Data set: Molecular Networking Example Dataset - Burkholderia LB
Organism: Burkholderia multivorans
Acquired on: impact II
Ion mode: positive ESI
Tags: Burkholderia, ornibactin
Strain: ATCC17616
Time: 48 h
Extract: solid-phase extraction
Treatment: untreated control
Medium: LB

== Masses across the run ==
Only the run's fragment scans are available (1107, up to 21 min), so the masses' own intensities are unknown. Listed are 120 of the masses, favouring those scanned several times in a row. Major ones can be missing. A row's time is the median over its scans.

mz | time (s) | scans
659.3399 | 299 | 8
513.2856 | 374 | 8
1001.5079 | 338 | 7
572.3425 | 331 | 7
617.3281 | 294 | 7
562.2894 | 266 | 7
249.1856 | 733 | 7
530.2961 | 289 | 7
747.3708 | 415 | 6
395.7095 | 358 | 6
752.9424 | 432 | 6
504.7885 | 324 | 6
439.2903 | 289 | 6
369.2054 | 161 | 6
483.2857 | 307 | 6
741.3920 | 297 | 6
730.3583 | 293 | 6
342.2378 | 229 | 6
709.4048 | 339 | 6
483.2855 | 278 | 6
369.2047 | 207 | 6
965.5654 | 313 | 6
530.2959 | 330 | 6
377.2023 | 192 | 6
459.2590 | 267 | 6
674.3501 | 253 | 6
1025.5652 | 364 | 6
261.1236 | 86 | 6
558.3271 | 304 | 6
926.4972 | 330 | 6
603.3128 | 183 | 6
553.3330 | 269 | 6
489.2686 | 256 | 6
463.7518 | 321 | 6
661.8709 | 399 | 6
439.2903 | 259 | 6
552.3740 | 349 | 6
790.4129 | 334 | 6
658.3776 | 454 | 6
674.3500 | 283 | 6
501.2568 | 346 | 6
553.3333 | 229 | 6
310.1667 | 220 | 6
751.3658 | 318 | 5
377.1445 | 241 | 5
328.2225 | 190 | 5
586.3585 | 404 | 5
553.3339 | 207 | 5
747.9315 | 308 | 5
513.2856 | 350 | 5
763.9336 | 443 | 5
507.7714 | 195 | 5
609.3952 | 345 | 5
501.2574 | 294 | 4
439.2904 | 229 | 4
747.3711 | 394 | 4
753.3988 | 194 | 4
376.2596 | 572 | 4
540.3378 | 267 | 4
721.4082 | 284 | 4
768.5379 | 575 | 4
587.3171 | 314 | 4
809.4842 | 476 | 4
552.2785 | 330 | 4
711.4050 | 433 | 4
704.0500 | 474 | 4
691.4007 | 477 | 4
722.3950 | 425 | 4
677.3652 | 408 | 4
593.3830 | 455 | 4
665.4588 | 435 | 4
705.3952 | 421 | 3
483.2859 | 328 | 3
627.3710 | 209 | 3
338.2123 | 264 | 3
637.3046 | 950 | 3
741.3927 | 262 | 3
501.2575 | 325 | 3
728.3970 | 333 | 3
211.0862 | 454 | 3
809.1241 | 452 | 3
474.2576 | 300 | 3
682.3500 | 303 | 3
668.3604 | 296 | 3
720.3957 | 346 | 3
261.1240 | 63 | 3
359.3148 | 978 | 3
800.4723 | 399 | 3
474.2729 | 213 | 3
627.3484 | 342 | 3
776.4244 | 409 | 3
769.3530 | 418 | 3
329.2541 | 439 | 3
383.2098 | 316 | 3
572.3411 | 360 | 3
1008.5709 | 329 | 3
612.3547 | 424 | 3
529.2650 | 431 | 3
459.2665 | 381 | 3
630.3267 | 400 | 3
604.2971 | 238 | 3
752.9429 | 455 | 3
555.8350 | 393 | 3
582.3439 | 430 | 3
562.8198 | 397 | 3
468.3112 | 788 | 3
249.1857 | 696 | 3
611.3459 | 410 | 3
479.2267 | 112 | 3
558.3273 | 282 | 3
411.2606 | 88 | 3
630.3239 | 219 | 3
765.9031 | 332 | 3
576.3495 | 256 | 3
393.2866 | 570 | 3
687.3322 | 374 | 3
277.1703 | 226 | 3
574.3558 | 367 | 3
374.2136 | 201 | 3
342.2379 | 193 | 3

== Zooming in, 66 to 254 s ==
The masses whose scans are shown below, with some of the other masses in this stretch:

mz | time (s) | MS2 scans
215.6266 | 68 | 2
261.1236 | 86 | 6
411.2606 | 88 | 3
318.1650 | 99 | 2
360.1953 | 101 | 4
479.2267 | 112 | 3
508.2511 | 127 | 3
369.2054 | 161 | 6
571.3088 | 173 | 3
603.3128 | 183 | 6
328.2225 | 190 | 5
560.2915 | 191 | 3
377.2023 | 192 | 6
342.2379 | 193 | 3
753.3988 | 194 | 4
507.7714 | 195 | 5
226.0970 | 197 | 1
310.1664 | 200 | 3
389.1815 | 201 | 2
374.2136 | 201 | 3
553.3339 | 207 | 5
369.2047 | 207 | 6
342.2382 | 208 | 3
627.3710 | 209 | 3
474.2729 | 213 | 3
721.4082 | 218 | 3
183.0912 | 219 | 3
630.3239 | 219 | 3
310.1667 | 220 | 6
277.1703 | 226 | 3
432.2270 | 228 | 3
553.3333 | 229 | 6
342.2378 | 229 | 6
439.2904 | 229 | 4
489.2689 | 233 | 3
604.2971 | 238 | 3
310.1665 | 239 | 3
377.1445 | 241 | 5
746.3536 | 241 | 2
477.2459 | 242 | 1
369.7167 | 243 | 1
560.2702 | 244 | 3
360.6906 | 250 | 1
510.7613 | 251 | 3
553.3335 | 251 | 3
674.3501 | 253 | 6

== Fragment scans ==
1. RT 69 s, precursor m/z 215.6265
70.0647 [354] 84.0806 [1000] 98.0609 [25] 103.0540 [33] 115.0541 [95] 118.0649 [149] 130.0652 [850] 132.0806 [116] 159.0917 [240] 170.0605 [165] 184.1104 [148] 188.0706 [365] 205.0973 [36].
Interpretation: Not annotated.

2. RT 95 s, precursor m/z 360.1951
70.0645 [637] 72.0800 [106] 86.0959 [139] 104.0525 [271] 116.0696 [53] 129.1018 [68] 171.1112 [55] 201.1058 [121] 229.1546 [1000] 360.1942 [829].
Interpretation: C16H30N3O4S+; most likely C16H29N3O4S as [M+H]+. No structure assigned. Estimated probability 0.88.
Assigned peaks:
- 360.1942: precursor
- 229.1546: C11H21N2O3+
- 201.1058: C9H17N2OS+
- 171.1112: C8H15N2O2+
- 129.1018: C6H13N2O+
- 116.0696: C5H10NO2+
- 104.0525: C4H10NS+
- 86.0959: C5H12N+
- 72.0800: C4H10N+
- 70.0645: C4H8N+
Candidates for C16H29N3O4S [M+H]+, with the chance of each:
- Met-Pro-Leu, CSCCC(N)C(=O)N1CCCC1C(=O)NC(CC(C)C)C(=O)O (0.20)
- Met-Pro-Ile, CCC(C)C(NC(=O)C1CCCN1C(=O)C(N)CCSC)C(=O)O (0.17)
- not listed (0.63)

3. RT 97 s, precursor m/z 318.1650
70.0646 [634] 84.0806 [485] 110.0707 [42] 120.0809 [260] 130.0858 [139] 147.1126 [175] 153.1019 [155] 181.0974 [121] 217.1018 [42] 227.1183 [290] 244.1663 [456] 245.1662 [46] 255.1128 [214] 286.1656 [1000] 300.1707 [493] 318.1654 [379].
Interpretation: Neutral losses: C2H2O3 to 244.1663. By mass alone: 120.0809 C8H10N+, 84.0806 C5H10N+, 70.0646 C4H8N+. Commonly read as 120.0809 (phenylalanine immonium), 84.0806 (lysine or pipecolate immonium), 70.0646 (proline immonium), though other structures fit.

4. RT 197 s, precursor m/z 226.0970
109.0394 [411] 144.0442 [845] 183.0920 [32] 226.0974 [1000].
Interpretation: C13H12N3O+; most likely C13H11N3O as [M+H]+. No structure assigned. Estimated probability 0.86.
Assigned peaks:
- 226.0974: precursor
- 144.0442: C9H6NO+ (C4H6N2 lost)
- 109.0394: C5H5N2O+

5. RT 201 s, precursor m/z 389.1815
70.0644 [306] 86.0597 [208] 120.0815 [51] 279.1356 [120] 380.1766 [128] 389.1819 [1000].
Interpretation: By mass alone: 120.0815 C8H10N+, 86.0597 C4H8NO+, 70.0644 C4H8N+. Commonly read as 120.0815 (phenylalanine immonium), 70.0644 (proline immonium), though other structures fit.

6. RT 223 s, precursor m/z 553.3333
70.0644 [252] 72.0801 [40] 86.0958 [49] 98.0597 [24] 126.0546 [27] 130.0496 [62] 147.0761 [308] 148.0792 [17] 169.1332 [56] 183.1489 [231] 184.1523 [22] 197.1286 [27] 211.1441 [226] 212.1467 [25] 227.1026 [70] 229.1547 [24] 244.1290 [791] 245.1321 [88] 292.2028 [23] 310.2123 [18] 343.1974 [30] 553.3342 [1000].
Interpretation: Tentatively CC(C)CC(N)C(=O)N1CCCC1C(=O)NC(C(=O)N1CCCC1C(=O)NC(CCC(N)=O)C(=O)O)C(C)C or a related isomer (C26H44N6O7, [M+H]+). Estimated probability 0.54.
Assigned peaks:
- 553.3342: precursor
- 244.1290: C10H18N3O4+
- 211.1441: C11H19N2O2+
- 169.1332: C9H17N2O+
- 147.0761: C5H11N2O3+
- 130.0496: C5H8NO3+
- 86.0958: C5H12N+
- 72.0801: C4H10N+
- 70.0644: C4H8N+

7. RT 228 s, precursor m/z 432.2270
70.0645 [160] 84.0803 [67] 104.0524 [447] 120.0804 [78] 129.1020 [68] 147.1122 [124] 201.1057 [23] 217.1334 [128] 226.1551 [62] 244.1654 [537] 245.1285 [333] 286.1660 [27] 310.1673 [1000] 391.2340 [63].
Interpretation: By mass alone: 120.0804 C8H10N+, 84.0803 C5H10N+, 70.0645 C4H8N+. Commonly read as 70.0645 (proline immonium), though other structures fit.

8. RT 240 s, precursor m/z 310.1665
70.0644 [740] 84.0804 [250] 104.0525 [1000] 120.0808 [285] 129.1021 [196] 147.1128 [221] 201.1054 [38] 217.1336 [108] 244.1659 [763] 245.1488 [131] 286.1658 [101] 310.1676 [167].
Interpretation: By mass alone: 120.0808 C8H10N+, 84.0804 C5H10N+, 70.0644 C4H8N+. Commonly read as 120.0808 (phenylalanine immonium), 84.0804 (lysine or pipecolate immonium), 70.0644 (proline immonium), though other structures fit.

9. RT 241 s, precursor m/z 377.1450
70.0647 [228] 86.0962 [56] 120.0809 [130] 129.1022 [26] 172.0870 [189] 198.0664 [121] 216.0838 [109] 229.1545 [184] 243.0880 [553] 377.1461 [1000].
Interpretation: [M+H]+ of C17H20N4O6, probably Riboflavin, Cc1cc2nc3c(=O)[nH]c(=O)nc-3n(CC(O)C(O)C(O)CO)c2cc1C. Estimated probability 0.81. Likely class: Pteridines and derivatives.
Assigned peaks:
- 377.1461: precursor
- 243.0880: C12H11N4O2+
- 198.0664: C11H8N3O+
- 172.0870: C10H10N3+
- 129.1022: C6H13N2O+
- 120.0809: C8H10N+
- 86.0962: C5H12N+
- 70.0647: C4H8N+
Candidates for C17H20N4O6 [M+H]+, with the chance of each:
- Riboflavin, Cc1cc2nc3c(=O)[nH]c(=O)nc-3n(CC(O)C(O)C(O)CO)c2cc1C (0.81)
- Cc1cc2nc3[nH]c(=O)n(CC(O)C(O)C(O)CO)c(=O)c3nc2cc1C (0.03)
- Cc1cccc2c1nc1c(=O)n(C)c(=O)nc-1n2CC(O)C(O)C(O)CO (0.03)
- not listed (0.13)

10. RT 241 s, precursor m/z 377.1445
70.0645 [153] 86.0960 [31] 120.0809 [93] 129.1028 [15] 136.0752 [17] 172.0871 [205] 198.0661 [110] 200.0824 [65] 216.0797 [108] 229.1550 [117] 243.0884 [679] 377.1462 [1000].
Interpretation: [M+H]+ of C17H20N4O6, probably Riboflavin, Cc1cc2nc3c(=O)[nH]c(=O)nc-3n(CC(O)C(O)C(O)CO)c2cc1C. Estimated probability 0.81. Likely class: Pteridines and derivatives.
Assigned peaks:
- 377.1462: precursor
- 243.0884: C12H11N4O2+
- 216.0797: C16H10N+
- 200.0824: C11H10N3O+
- 198.0661: C11H8N3O+
- 172.0871: C10H10N3+
- 120.0809: C8H10N+
- 86.0960: C5H12N+
- 70.0645: C4H8N+
Candidates for C17H20N4O6 [M+H]+, with the chance of each:
- Riboflavin, Cc1cc2nc3c(=O)[nH]c(=O)nc-3n(CC(O)C(O)C(O)CO)c2cc1C (0.81)
- Cc1cc2nc3[nH]c(=O)n(CC(O)C(O)C(O)CO)c(=O)c3nc2cc1C (0.03)
- Cc1cccc2c1nc1c(=O)n(C)c(=O)nc-1n2CC(O)C(O)C(O)CO (0.03)
- not listed (0.13)

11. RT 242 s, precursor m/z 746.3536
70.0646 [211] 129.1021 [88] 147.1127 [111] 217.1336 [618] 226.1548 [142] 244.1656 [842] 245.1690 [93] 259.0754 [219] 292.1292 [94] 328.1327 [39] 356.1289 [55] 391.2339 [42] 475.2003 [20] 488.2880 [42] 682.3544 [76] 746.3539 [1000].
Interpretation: C35H52N7O9S+; most likely C35H51N7O9S as [M+H]+. No structure assigned. Estimated probability 0.87. Likely class: Polypeptides.
Assigned peaks:
- 746.3539: precursor
- 244.1656: C11H22N3O3+
- 226.1548: C11H20N3O2+
- 217.1336: C13H17N2O+
- 147.1127: C6H15N2O2+
- 129.1021: C6H13N2O+
- 70.0646: C4H8N+
Candidates for C35H51N7O9S [M+H]+, with the chance of each:
- CS(=O)CCC(NC(=O)C1CCC(=O)N1)C(=O)N1CCCC1C(=O)NC(Cc1ccccc1)C(=O)N1CCCC1C(=O)NC(CCCCN)C(=O)O (in silico) (0.20)
- not listed (0.80)

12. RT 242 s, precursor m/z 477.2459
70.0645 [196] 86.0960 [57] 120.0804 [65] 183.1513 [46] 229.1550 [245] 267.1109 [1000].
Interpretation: C22H38KN4O5+; most likely C22H38N4O5 as [M+K]+. No structure assigned. Estimated probability 0.89. Likely class: Polypeptides. This ion alone may not settle the call.
Assigned peaks:
- 267.1109: C11H20KN2O3+
- 229.1550: C11H21N2O3+
- 120.0804: C8H10N+
- 86.0960: C5H12N+
- 70.0645: C4H8N+

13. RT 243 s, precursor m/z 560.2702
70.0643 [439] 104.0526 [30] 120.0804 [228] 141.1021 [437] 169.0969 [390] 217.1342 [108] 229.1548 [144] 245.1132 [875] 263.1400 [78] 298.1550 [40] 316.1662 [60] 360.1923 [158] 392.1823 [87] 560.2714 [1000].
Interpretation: Likely CC(N)C(=O)N1CCCC1C(=O)NC(Cc1ccccc1)C(=O)N1CCCC1C(=O)NC(CCC(=O)O)C(=O)O or a close isomer (C27H37N5O8, [M+H]+). Estimated probability 0.73.
Assigned peaks:
- 560.2714: precursor
- 316.1662: C17H22N3O3+
- 298.1550: C17H20N3O2+
- 263.1400: C14H19N2O3+
- 245.1132: C10H17N2O5+
- 229.1548: C11H21N2O3+
- 217.1342: C13H17N2O+
- 169.0969: C8H13N2O2+
- 141.1021: C7H13N2O+
- 120.0804: C8H10N+
- 70.0643: C4H8N+

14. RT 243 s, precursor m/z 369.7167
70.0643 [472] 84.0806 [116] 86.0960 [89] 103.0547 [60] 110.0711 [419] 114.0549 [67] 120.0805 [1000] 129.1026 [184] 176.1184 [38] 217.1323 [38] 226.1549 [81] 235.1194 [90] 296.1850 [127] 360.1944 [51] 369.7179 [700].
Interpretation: By mass alone: 120.0805 C8H10N+, 114.0549 C5H8NO2+, 103.0547 C8H7+, 86.0960 C5H12N+, 84.0806 C5H10N+, 70.0643 C4H8N+. Commonly read as 120.0805 (phenylalanine immonium), 70.0643 (proline immonium), though other structures fit.

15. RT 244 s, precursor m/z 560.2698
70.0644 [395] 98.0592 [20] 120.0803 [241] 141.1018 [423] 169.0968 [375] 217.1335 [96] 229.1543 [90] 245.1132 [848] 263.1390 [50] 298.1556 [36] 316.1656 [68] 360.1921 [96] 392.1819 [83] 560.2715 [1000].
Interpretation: Likely CC(N)C(=O)N1CCCC1C(=O)NC(Cc1ccccc1)C(=O)N1CCCC1C(=O)NC(CCC(=O)O)C(=O)O or a close isomer (C27H37N5O8, [M+H]+). Estimated probability 0.73.
Assigned peaks:
- 560.2715: precursor
- 316.1656: C17H22N3O3+
- 298.1556: C17H20N3O2+
- 263.1390: C14H19N2O3+
- 245.1132: C10H17N2O5+
- 229.1543: C11H21N2O3+
- 217.1335: C13H17N2O+
- 169.0968: C8H13N2O2+
- 141.1018: C7H13N2O+
- 120.0803: C8H10N+
- 70.0644: C4H8N+

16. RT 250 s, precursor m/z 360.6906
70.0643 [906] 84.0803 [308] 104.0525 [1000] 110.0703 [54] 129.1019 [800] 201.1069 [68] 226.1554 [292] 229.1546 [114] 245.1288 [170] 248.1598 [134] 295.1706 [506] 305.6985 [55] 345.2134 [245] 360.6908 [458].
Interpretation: By mass alone: 84.0803 C5H10N+, 70.0643 C4H8N+. Commonly read as 84.0803 (lysine or pipecolate immonium), 70.0643 (proline immonium), though other structures fit.

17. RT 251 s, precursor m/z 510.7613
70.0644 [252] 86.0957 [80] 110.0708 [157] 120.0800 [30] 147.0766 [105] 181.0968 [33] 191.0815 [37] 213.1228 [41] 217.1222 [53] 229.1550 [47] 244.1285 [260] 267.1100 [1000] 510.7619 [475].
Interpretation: By mass alone: 86.0957 C5H12N+, 70.0644 C4H8N+. Commonly read as 70.0644 (proline immonium), though other structures fit.

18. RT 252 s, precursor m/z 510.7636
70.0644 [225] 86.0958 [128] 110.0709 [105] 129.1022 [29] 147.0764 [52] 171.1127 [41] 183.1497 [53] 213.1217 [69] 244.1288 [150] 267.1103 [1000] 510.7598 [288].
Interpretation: By mass alone: 86.0958 C5H12N+, 70.0644 C4H8N+. Commonly read as 70.0644 (proline immonium), though other structures fit.

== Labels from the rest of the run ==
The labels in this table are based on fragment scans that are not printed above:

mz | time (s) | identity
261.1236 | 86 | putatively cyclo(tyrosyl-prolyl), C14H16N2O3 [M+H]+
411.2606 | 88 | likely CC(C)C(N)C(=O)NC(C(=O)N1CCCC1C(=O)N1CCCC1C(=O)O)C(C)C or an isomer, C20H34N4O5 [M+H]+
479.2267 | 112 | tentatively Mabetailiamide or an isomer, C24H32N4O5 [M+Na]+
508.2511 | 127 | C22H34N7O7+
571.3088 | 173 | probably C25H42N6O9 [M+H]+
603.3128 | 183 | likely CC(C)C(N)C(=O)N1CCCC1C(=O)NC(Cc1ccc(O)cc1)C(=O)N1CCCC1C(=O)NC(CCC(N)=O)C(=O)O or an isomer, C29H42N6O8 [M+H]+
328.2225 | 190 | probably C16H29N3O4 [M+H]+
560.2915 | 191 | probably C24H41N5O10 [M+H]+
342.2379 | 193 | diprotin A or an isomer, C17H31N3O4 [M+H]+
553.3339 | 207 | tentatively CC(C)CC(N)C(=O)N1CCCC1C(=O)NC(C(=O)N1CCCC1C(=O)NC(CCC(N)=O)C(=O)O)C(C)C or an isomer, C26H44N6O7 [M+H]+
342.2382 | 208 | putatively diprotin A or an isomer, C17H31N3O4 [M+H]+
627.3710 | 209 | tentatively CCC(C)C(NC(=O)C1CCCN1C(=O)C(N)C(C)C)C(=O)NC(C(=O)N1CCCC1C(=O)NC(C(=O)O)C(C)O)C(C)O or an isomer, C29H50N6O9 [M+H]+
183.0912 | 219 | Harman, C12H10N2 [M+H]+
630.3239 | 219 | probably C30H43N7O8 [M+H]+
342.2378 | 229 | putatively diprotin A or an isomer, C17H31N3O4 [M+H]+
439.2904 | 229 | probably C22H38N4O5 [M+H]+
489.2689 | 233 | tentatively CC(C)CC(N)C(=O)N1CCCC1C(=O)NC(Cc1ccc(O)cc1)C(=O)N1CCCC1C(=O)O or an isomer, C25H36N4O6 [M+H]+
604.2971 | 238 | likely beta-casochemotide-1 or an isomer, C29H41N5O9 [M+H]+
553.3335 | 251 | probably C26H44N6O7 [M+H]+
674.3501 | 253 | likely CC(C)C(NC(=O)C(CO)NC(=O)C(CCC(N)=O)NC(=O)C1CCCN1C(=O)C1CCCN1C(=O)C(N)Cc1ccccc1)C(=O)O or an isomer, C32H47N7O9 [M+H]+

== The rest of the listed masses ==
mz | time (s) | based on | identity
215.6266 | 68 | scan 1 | not assigned
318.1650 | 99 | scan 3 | not assigned
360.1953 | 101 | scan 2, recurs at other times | probably C16H29N3O4S [M+H]+ (perhaps background, or a peak's tail)
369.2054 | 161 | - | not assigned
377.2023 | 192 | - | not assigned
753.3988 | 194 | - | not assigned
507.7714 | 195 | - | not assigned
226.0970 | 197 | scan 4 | probably C13H11N3O [M+H]+
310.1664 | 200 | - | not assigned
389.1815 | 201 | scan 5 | not assigned
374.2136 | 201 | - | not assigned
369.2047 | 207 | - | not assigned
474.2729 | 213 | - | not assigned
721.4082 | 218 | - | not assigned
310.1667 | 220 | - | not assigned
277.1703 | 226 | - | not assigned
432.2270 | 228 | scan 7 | not assigned
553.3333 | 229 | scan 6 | tentatively CC(C)CC(N)C(=O)N1CCCC1C(=O)NC(C(=O)N1CCCC1C(=O)NC(CCC(N)=O)C(=O)O)C(C)C or an isomer, C26H44N6O7 [M+H]+
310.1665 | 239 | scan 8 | not assigned
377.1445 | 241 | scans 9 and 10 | likely Riboflavin, C17H20N4O6 [M+H]+
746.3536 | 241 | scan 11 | probably C35H51N7O9S [M+H]+
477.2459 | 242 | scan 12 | probably C22H38N4O5 [M+K]+
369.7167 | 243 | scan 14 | not assigned
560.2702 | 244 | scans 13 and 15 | likely CC(N)C(=O)N1CCCC1C(=O)NC(Cc1ccccc1)C(=O)N1CCCC1C(=O)NC(CCC(=O)O)C(=O)O or an isomer, C27H37N5O8 [M+H]+
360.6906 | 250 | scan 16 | not assigned
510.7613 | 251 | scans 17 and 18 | not assigned